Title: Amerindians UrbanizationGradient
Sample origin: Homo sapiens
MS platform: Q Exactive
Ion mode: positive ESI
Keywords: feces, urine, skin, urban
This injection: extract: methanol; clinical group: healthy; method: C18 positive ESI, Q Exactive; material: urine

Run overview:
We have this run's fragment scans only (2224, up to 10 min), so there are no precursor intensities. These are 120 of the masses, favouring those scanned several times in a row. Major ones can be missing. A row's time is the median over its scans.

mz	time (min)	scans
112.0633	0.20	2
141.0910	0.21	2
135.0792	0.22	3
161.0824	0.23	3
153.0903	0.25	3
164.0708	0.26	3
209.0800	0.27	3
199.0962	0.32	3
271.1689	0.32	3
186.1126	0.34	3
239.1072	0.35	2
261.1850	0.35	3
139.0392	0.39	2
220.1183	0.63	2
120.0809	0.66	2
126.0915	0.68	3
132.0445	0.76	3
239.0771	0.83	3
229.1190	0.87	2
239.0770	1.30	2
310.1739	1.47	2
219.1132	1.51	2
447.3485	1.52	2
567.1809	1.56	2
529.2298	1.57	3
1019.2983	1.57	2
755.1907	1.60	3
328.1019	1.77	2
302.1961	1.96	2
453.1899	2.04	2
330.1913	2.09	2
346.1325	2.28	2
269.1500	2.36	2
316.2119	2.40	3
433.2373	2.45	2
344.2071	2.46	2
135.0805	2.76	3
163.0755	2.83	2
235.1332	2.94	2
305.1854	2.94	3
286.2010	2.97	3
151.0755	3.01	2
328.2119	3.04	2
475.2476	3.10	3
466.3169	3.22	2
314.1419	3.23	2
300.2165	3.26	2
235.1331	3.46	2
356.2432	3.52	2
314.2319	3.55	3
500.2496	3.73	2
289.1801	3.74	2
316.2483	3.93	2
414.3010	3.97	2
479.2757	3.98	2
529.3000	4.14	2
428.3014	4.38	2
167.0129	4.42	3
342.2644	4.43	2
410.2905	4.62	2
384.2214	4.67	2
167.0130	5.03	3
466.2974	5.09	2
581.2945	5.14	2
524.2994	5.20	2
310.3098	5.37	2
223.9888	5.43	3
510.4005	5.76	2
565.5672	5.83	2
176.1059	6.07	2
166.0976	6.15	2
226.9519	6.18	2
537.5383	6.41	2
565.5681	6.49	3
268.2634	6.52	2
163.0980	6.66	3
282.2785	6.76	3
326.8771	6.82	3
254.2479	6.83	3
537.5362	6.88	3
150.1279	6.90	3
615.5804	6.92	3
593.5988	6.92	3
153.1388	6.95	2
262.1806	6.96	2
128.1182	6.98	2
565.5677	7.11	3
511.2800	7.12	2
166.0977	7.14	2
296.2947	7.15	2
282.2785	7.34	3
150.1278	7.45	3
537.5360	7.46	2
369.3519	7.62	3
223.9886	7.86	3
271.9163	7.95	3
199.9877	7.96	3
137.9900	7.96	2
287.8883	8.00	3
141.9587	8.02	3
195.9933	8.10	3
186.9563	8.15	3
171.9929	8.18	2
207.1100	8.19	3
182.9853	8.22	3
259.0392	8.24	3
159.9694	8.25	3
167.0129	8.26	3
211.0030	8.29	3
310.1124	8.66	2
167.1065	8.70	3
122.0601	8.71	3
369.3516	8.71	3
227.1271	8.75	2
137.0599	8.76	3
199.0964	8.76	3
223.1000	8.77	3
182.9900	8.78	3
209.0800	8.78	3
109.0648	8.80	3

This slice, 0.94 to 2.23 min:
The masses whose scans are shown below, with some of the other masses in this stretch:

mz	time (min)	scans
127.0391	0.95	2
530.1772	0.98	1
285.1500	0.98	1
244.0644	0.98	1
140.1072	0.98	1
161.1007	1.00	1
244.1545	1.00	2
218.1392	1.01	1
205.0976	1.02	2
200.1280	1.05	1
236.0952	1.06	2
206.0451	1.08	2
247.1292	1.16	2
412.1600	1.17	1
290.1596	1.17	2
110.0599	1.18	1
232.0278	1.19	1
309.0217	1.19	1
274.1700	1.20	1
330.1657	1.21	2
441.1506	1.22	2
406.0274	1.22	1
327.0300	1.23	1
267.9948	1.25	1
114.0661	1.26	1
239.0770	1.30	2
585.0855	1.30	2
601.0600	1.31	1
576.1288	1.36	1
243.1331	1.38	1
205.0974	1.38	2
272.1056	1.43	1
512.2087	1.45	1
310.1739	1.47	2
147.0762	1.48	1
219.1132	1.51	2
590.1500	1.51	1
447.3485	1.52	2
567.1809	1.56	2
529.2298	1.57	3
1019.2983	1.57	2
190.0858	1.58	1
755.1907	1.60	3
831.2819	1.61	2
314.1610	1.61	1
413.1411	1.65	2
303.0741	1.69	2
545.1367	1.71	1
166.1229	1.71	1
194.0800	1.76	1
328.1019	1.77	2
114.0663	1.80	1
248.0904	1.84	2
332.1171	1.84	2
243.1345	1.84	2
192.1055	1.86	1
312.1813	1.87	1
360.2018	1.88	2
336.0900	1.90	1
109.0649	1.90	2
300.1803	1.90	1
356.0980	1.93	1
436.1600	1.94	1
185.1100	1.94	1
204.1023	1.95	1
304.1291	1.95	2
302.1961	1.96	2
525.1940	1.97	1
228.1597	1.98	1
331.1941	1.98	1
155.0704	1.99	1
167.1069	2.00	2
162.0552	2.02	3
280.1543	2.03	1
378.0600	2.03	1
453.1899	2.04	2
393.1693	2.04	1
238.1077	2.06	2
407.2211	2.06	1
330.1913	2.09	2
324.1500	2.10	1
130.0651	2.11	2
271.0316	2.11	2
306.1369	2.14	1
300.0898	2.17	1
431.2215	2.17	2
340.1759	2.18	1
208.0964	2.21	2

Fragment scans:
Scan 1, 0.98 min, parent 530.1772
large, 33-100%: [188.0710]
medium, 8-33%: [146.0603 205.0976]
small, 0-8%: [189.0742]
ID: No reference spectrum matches. Tentative formulas, best first: C25H28N3O10+ 0.17.

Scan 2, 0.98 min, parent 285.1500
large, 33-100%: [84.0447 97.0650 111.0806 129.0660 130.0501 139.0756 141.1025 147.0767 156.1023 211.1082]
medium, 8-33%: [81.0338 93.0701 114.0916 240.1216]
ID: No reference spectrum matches. No confident formula. Small ions: 111.0806 C7H11O+, 97.0650 C6H9O+, 93.0701 C7H9+, 84.0447 C4H6NO+, 81.0338 C5H5O+.

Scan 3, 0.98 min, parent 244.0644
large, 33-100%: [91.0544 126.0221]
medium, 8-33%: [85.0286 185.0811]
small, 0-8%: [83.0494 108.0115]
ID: C10H14NO4S+; most likely C10H13NO4S as [M+H]+. No structure assigned. (p = 0.94).
Possible structures for C10H13NO4S [M+H]+ (probability):
- 45% phenylacetyltaurine, O=C(Cc1ccccc1)NCCS(=O)(=O)O
- 55% other
Peak assignments:
- 185.0811 C9H13O4+ (CHNS lost)
- 126.0221 C2H8NO3S+
- 108.0115 C2H6NO2S+
- 91.0544 C7H7+
- 85.0286 C4H5O2+
- 83.0494 C5H7O+

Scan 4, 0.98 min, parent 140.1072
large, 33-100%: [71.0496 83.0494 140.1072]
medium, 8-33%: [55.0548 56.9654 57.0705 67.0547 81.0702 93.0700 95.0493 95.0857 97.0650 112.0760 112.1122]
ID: C8H14NO+; most likely C8H13NO as [M+H]+. No structure assigned. (p = 0.72).
Peak assignments:
- 140.1072 C8H14NO+ (precursor)
- 112.1122 C7H14N+ (CO lost)
- 112.0760 C6H10NO+ (C2H4 lost)
- 97.0650 C6H9O+ (C2H5N lost)
- 95.0857 C7H11+ (CH3NO lost)
- 95.0493 C6H7O+ (C2H7N lost)
- 93.0700 C7H9+ (CH5NO lost)
- 83.0494 C5H7O+ (C3H7N lost)
- 81.0702 C6H9+ (C2H5NO lost)
- 71.0496 C4H7O+ (C4H7N lost)
- 67.0547 C5H7+ (C3H7NO lost)
- 57.0705 C4H9+ (C4H5NO lost)
- 55.0548 C4H7+ (C4H7NO lost)

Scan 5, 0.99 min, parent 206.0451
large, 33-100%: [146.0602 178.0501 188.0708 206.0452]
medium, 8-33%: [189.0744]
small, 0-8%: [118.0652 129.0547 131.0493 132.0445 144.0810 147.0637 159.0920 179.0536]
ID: [M+H]+ of C10H7NO4, probably xanthurenic acid, O=C(O)c1cc(O)c2cccc(O)c2n1. (p = 0.75). Likely class: Quinolines and derivatives.
Possible structures for C10H7NO4 [M+H]+ (probability):
- 75% xanthurenic acid, O=C(O)c1cc(O)c2cccc(O)c2n1
- 25% other
Peak assignments:
- 206.0452 C10H8NO4+ (precursor)
- 178.0501 C9H8NO3+ (CO lost)
- 132.0445 C8H6NO+ (C2H2O3 lost)
- 118.0652 C8H8N+ (C2O4 lost)

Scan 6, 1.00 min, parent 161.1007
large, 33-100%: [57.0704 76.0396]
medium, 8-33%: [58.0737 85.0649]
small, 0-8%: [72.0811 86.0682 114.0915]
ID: C7H14NO3+; most likely C7H13NO3 as [M+H]+. No structure assigned. The selected precursor is its M+1 isotope peak. (p = 0.76)

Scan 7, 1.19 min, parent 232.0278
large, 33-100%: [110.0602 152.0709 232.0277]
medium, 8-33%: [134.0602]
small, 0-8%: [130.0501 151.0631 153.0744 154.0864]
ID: [M+H]+ of C8H9NO5S, probably Paracetamol sulfate, CC(=O)Nc1ccc(OS(=O)(=O)O)cc1. (p = 0.89). Likely class: Organic sulfuric acids and derivatives.
Possible structures for C8H9NO5S [M+H]+ (probability):
- 89% Paracetamol sulfate, CC(=O)Nc1ccc(OS(=O)(=O)O)cc1
- 11% other
Peak assignments:
- 232.0277 C8H10NO5S+ (precursor)
- 152.0709 C8H10NO2+ (piece *Oc1ccc(NC(C)=O)cc1)
- 134.0602 C8H8NO+ (piece *c1ccc(NC(C)=O)cc1)
- 110.0602 C6H8NO+

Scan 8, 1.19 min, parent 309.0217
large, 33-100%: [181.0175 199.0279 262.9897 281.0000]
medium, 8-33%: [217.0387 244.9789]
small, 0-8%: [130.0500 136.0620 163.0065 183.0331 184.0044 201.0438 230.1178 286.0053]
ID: Reads as calcium adduct ion (CaC11H13N2O4S+). (p = 0.67)

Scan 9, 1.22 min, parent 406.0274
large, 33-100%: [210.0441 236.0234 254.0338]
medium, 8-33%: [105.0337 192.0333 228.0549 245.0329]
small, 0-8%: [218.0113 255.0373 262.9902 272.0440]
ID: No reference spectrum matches. Tentative formulas, best first: C14H16NO9S2+ 0.12.

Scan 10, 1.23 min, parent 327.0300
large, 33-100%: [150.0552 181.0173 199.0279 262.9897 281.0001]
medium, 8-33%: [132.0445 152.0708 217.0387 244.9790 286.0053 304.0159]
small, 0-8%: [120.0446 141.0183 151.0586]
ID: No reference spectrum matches. Tentative formulas, best first: C14H13Cl2N2O3+ 0.12. Small ions: 152.0708 C8H10NO2+.

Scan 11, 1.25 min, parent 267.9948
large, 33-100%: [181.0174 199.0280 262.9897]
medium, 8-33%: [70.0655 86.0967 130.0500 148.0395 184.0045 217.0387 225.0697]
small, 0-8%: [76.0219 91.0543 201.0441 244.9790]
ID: Reads as metal adduct ion. (p = 0.72)

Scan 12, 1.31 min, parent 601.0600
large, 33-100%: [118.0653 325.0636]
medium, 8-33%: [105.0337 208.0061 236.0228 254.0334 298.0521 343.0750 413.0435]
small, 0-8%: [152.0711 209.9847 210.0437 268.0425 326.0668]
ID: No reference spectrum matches. No confident formula. Small ions: 152.0711 C8H10NO2+, 118.0653 C8H8N+.

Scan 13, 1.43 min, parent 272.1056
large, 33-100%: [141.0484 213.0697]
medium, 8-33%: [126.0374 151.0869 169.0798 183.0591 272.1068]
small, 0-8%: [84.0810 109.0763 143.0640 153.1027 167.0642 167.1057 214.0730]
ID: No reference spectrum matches. Tentative formulas, best first: C11H18N3O3S+ 0.52. Top candidate: [M+H]+ of C11H17N3O3S. If C11H18N3O3S+: assigned ions: 213.0697 C9H13N2O2S+, 183.0591 C8H11N2OS+, 169.0798 C8H13N2S+, 167.0642 C8H11N2S+, 151.0869 C8H11N2O+, 141.0484 C6H9N2S+, 126.0374 C6H8NS+, 109.0763 C6H9N2+, 84.0810 C5H10N+.

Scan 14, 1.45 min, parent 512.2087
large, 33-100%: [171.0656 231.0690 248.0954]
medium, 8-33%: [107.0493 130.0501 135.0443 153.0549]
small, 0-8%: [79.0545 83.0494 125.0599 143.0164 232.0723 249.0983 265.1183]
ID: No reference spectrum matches. No confident formula. Small ions: 153.0549 C8H9O3+, 130.0501 C5H8NO3+, 125.0599 C7H9O2+, 107.0493 C7H7O+, 83.0494 C5H7O+.

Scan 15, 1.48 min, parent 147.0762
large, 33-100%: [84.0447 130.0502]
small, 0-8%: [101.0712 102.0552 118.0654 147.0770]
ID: Ion formula C5H11N2O3+; adduct and structure open. (p = 1.00). Likely class: Carboxylic acids and derivatives. Possibly formed in the source.
Peak assignments:
- 147.0770 C5H11N2O3+ (precursor)
- 130.0502 C5H8NO3+ (NH3 lost)
- 101.0712 C4H9N2O+ (CH2O2 lost)
- 84.0447 C4H6NO+ (CH5NO2 lost)

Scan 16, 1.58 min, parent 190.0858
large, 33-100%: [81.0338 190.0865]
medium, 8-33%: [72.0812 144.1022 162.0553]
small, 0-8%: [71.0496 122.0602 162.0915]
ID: Ion formula C11H12NO2+; adduct and structure open. (p = 0.99).
Peak assignments:
- 190.0865 C11H12NO2+ (precursor)
- 162.0915 C10H12NO+ (CO lost)
- 162.0553 C9H8NO2+ (C2H4 lost)
- 122.0602 C7H8NO+ (C4H4O lost)
- 81.0338 C5H5O+

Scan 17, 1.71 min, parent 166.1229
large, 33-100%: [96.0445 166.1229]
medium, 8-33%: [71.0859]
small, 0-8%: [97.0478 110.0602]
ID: Ion formula C10H16NO+; adduct and structure open. (p = 0.99).
Peak assignments:
- 166.1229 C10H16NO+ (precursor)
- 96.0445 C5H6NO+ (C5H10 lost)
- 71.0859 C5H11+ (C5H5NO lost)

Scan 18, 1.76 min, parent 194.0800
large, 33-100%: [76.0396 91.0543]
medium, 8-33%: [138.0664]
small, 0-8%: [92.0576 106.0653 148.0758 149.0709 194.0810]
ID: C10H11NO3, seen as [M+H]+; assigned to Phenylacetylglycine, O=C(O)CNC(=O)Cc1ccccc1. (p = 0.91). Likely class: Carboxylic acids and derivatives.
Possible structures for C10H11NO3 [M+H]+ (probability):
- 91% Phenylacetylglycine, O=C(O)CNC(=O)Cc1ccccc1
- 9% other
Peak assignments:
- 194.0810 C10H12NO3+ (precursor)
- 91.0543 C7H7+ benzyl/tropylium
- 76.0396 C2H6NO2+

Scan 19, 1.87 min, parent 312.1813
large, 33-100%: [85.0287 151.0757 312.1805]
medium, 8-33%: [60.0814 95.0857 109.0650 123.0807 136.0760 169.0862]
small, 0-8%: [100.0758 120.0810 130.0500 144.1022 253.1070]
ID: Ion formula C16H26NO5+; adduct and structure open. (p = 0.97). Likely class: Fatty Acyls.
Peak assignments:
- 312.1805 C16H26NO5+ (precursor)
- 253.1070 C13H17O5+ (C3H9N lost)
- 169.0862 C9H13O3+
- 151.0757 C9H11O2+
- 144.1022 C7H14NO2+
- 136.0760 C8H10NO+
- 130.0500 C5H8NO3+
- 123.0807 C8H11O+
- 109.0650 C7H9O+
- 100.0758 C5H10NO+
- 95.0857 C7H11+
- 85.0287 C4H5O2+
- 60.0814 C3H10N+

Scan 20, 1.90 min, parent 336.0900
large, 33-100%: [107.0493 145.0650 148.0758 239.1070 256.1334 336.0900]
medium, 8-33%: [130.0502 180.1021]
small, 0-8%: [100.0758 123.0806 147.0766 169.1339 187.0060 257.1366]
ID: C16H18NO5S+; most likely C16H17NO5S as [M+H]+. No structure assigned. (p = 0.96).
Peak assignments:
- 336.0900 C16H18NO5S+ (precursor)
- 256.1334 C16H18NO2+ (SO3 lost)
- 239.1070 C16H15O2+ (H3NO3S lost)
- 187.0060 C7H7O4S+
- 180.1021 C10H14NO2+
- 148.0758 C9H10NO+
- 145.0650 C10H9O+
- 130.0502 C5H8NO3+
- 123.0806 C8H11O+
- 107.0493 C7H7O+
- 100.0758 C5H10NO+

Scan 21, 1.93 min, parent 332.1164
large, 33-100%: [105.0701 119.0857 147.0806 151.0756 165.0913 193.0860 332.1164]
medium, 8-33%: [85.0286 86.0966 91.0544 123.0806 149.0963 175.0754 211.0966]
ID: C14H22NO6S+; most likely C14H21NO6S as [M+H]+. No structure assigned. (p = 0.83).
Peak assignments:
- 332.1164 C14H22NO6S+ (precursor)
- 211.0966 C11H15O4+
- 193.0860 C11H13O3+
- 175.0754 C11H11O2+
- 165.0913 C10H13O2+
- 151.0756 C9H11O2+
- 149.0963 C10H13O+
- 147.0806 C10H11O+
- 123.0806 C8H11O+
- 119.0857 C9H11+
- 105.0701 C8H9+
- 91.0544 C7H7+
- 86.0966 C5H12N+
- 85.0286 C4H5O2+

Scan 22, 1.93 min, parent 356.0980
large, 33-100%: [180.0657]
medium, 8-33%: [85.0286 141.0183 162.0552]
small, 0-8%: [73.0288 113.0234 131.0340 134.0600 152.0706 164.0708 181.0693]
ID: Ion formula C15H18NO9+; adduct and structure open. (p = 1.00).
Peak assignments:
- 180.0657 C9H10NO3+
- 162.0552 C9H8NO2+
- 141.0183 C6H5O4+
- 131.0340 C5H7O4+
- 113.0234 C5H5O3+
- 85.0286 C4H5O2+

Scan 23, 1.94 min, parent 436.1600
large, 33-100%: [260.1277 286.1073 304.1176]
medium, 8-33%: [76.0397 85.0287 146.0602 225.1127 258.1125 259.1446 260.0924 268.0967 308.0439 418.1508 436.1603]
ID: Ion formula C21H26NO9+; adduct and structure open. (p = 0.94).
Peak assignments:
- 436.1603 C21H26NO9+ (precursor)
- 418.1508 C21H24NO8+ (H2O lost)
- 304.1176 C16H18NO5+
- 286.1073 C16H16NO4+
- 268.0967 C16H14NO3+
- 260.1277 C15H18NO3+
- 260.0924 C14H14NO4+
- 258.1125 C15H16NO3+
- 225.1127 C12H17O4+
- 146.0602 C9H8NO+
- 85.0287 C4H5O2+
- 76.0397 C2H6NO2+

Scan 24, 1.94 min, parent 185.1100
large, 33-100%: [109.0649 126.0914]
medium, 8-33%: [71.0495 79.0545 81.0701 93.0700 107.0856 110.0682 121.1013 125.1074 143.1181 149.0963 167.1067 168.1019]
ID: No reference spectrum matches. No confident formula. Small ions: 125.1074 C7H13N2+, 121.1013 C9H13+, 107.0856 C8H11+, 93.0700 C7H9+, 81.0701 C6H9+, 79.0545 C6H7+.

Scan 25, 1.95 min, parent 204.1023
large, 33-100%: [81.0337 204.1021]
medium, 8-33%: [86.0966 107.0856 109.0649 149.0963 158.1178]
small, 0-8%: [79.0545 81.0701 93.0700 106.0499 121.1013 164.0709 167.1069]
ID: Best ion formula, uncertain: C12H14NO2+. (p = 0.63).
Peak assignments:
- 204.1021 C12H14NO2+ (precursor)
- 164.0709 C9H10NO2+ (C3H4 lost)
- 149.0963 C10H13O+ (C2HNO lost)
- 121.1013 C9H13+ (C3HNO2 lost)
- 109.0649 C7H9O+ (C5H5NO lost)
- 107.0856 C8H11+ (C4H3NO2 lost)
- 93.0700 C7H9+
- 81.0701 C6H9+
- 81.0337 C5H5O+
- 79.0545 C6H7+

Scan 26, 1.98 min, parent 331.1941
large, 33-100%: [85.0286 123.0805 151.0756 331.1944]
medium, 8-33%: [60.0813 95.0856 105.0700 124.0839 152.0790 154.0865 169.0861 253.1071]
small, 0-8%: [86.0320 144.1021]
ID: Probably CAR 9:2;O2, C16H27NO6, as [M+H]+. The selected precursor is its M+1 isotope peak. (p = 0.79)

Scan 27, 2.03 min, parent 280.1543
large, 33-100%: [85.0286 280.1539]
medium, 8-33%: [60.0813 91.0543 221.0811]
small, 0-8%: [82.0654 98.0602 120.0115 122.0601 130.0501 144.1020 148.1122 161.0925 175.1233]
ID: Ion formula C15H22NO4+; adduct and structure open. (p = 1.00). Likely class: Fatty Acyls.
Peak assignments:
- 280.1539 C15H22NO4+ (precursor)
- 221.0811 C12H13O4+ (C3H9N lost)
- 148.1122 C10H14N+
- 98.0602 C5H8NO+
- 91.0543 C7H7+
- 85.0286 C4H5O2+
- 60.0813 C3H10N+

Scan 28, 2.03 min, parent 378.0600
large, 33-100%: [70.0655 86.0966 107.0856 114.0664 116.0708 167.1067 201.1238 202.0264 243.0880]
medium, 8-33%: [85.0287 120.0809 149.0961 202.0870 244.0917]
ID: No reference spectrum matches. No confident formula. Small ions: 149.0961 C10H13O+, 120.0809 C8H10N+, 116.0708 C5H10NO2+, 114.0664 C4H8N3O+, 107.0856 C8H11+, 86.0966 C5H12N+, 85.0287 C4H5O2+, 70.0655 C4H8N+.

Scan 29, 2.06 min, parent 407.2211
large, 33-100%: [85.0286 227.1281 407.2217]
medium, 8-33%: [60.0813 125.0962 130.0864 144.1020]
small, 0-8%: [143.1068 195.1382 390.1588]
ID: C18H35N2O6S+; most likely C18H34N2O6S as [M+H]+. No structure assigned. (p = 0.91).
Possible structures for C18H34N2O6S [M+H]+ (probability):
- 19% CCCCCC(CC(=O)OC(CC(=O)[O-])C[N+](C)(C)C)SCC(N)C(=O)O (in silico)
- 81% other
Peak assignments:
- 407.2217 C18H35N2O6S+ (precursor)
- 227.1281 C12H19O4+
- 144.1020 C7H14NO2+
- 143.1068 C8H15O2+
- 130.0864 C6H12NO2+
- 125.0962 C8H13O+
- 85.0286 C4H5O2+
- 60.0813 C3H10N+

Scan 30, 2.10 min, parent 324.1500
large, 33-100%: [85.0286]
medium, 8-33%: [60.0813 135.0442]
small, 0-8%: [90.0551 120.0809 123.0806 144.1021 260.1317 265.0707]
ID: Best ion formula, uncertain: C15H24NaO6+. The selected precursor is its M+1 isotope peak. (p = 0.52)

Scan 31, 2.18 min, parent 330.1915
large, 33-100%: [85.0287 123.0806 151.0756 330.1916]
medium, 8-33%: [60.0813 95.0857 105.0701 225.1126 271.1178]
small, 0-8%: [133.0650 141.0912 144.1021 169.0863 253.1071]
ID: Lipid: CAR 9:2;O2 (C16H27NO6, [M+H]+).
Peak assignments:
- 330.1916 C16H28NO6+ (precursor)
- 271.1178 C13H19O6+ (C3H9N lost)
- 253.1071 C13H17O5+
- 225.1126 C12H17O4+
- 169.0863 C9H13O3+
- 151.0756 C9H11O2+
- 144.1021 C7H14NO2+
- 141.0912 C8H13O2+
- 133.0650 C9H9O+
- 123.0806 C8H11O+
- 105.0701 C8H9+
- 95.0857 C7H11+
- 85.0287 C4H5O2+
- 60.0813 C3H10N+

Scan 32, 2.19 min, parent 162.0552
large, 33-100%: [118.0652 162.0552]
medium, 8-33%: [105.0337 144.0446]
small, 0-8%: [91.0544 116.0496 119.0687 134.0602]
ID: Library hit: Indole-3-carboxylic acid; C9H7NO2; [M+H]+; O=C(O)c1c[nH]c2ccccc12. Belongs to Organoheterocyclic compounds / Indoles and derivatives.
Peak assignments:
- 162.0552 C9H8NO2+ (precursor)
- 144.0446 C9H6NO+ (H2O lost)
- 134.0602 C8H8NO+ (CO lost)
- 118.0652 C8H8N+ (CO2 lost)
- 116.0496 C8H6N+ (CH2O2 lost)
- 91.0544 C7H7+ (C2HNO2 lost)

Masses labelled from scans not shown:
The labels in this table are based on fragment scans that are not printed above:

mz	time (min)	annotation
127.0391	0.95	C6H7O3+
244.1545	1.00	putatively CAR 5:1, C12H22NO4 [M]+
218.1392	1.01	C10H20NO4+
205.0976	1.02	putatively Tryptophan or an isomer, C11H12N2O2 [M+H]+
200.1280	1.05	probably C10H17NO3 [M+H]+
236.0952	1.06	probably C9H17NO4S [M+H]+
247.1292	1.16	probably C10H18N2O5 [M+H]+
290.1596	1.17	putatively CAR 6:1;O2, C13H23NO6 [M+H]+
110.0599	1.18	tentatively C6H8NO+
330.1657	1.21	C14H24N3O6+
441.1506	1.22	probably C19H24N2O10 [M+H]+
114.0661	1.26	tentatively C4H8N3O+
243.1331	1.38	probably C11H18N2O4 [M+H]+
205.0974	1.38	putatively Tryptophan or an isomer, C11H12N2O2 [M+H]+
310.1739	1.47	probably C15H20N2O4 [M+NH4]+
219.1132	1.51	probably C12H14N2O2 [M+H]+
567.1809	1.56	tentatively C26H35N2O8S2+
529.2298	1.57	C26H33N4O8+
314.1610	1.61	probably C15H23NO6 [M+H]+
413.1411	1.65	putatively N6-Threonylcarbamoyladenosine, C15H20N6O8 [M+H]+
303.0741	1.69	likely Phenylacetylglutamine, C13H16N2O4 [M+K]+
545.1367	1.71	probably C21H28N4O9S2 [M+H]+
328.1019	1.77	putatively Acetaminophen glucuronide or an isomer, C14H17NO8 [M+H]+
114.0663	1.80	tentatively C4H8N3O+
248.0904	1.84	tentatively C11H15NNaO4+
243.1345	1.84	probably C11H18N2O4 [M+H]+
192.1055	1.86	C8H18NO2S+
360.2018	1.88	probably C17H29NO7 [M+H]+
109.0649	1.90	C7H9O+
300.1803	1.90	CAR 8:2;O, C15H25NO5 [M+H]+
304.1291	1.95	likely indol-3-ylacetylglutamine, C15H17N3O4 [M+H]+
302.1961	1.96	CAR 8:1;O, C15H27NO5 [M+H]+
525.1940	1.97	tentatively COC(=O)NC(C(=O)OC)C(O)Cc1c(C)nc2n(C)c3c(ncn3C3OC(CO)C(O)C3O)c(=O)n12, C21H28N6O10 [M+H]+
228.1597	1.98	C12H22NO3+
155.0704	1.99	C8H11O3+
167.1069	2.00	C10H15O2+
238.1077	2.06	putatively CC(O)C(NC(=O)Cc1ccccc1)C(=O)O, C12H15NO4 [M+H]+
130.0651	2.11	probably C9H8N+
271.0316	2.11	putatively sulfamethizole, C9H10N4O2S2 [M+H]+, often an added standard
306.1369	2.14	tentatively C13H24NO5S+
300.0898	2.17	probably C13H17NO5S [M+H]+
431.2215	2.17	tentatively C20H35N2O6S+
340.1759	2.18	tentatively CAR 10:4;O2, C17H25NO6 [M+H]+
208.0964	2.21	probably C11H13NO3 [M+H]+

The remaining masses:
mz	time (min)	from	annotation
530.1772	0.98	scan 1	no label
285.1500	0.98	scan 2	no label
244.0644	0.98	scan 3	probably C10H13NO4S [M+H]+
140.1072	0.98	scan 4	probably C8H13NO [M+H]+
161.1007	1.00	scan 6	perhaps an isotope peak of C7H14NO3+
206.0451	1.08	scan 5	likely xanthurenic acid, C10H7NO4 [M+H]+
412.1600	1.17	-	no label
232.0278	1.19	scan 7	likely Paracetamol sulfate, C8H9NO5S [M+H]+
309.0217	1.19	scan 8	probably a calcium adduct ion
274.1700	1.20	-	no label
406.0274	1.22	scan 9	no label
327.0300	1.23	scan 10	no label
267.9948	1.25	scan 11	probably a metal adduct ion
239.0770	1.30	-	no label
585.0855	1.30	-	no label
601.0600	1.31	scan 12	no label
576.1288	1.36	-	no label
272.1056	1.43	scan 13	no label
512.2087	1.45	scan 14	no label
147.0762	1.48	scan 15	C5H11N2O3+
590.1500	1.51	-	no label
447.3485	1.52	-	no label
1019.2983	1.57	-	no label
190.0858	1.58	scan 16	C11H12NO2+
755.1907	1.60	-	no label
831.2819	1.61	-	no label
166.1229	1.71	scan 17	C10H16NO+
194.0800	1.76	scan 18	Phenylacetylglycine, C10H11NO3 [M+H]+
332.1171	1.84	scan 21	probably C14H21NO6S [M+H]+
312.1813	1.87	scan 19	C16H26NO5+
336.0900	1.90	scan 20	probably C16H17NO5S [M+H]+
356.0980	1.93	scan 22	C15H18NO9+
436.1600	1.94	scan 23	C21H26NO9+
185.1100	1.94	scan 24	no label
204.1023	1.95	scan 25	tentatively C12H14NO2+
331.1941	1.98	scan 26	perhaps an isotope peak of C16H28NO6+
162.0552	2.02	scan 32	putatively Indole-3-carboxylic acid, C9H7NO2 [M+H]+
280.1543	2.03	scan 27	C15H22NO4+
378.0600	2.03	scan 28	no label
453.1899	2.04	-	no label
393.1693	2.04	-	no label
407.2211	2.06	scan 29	probably C18H34N2O6S [M+H]+
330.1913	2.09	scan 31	CAR 9:2;O2, C16H27NO6 [M+H]+
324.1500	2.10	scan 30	perhaps an isotope peak of C15H24NaO6+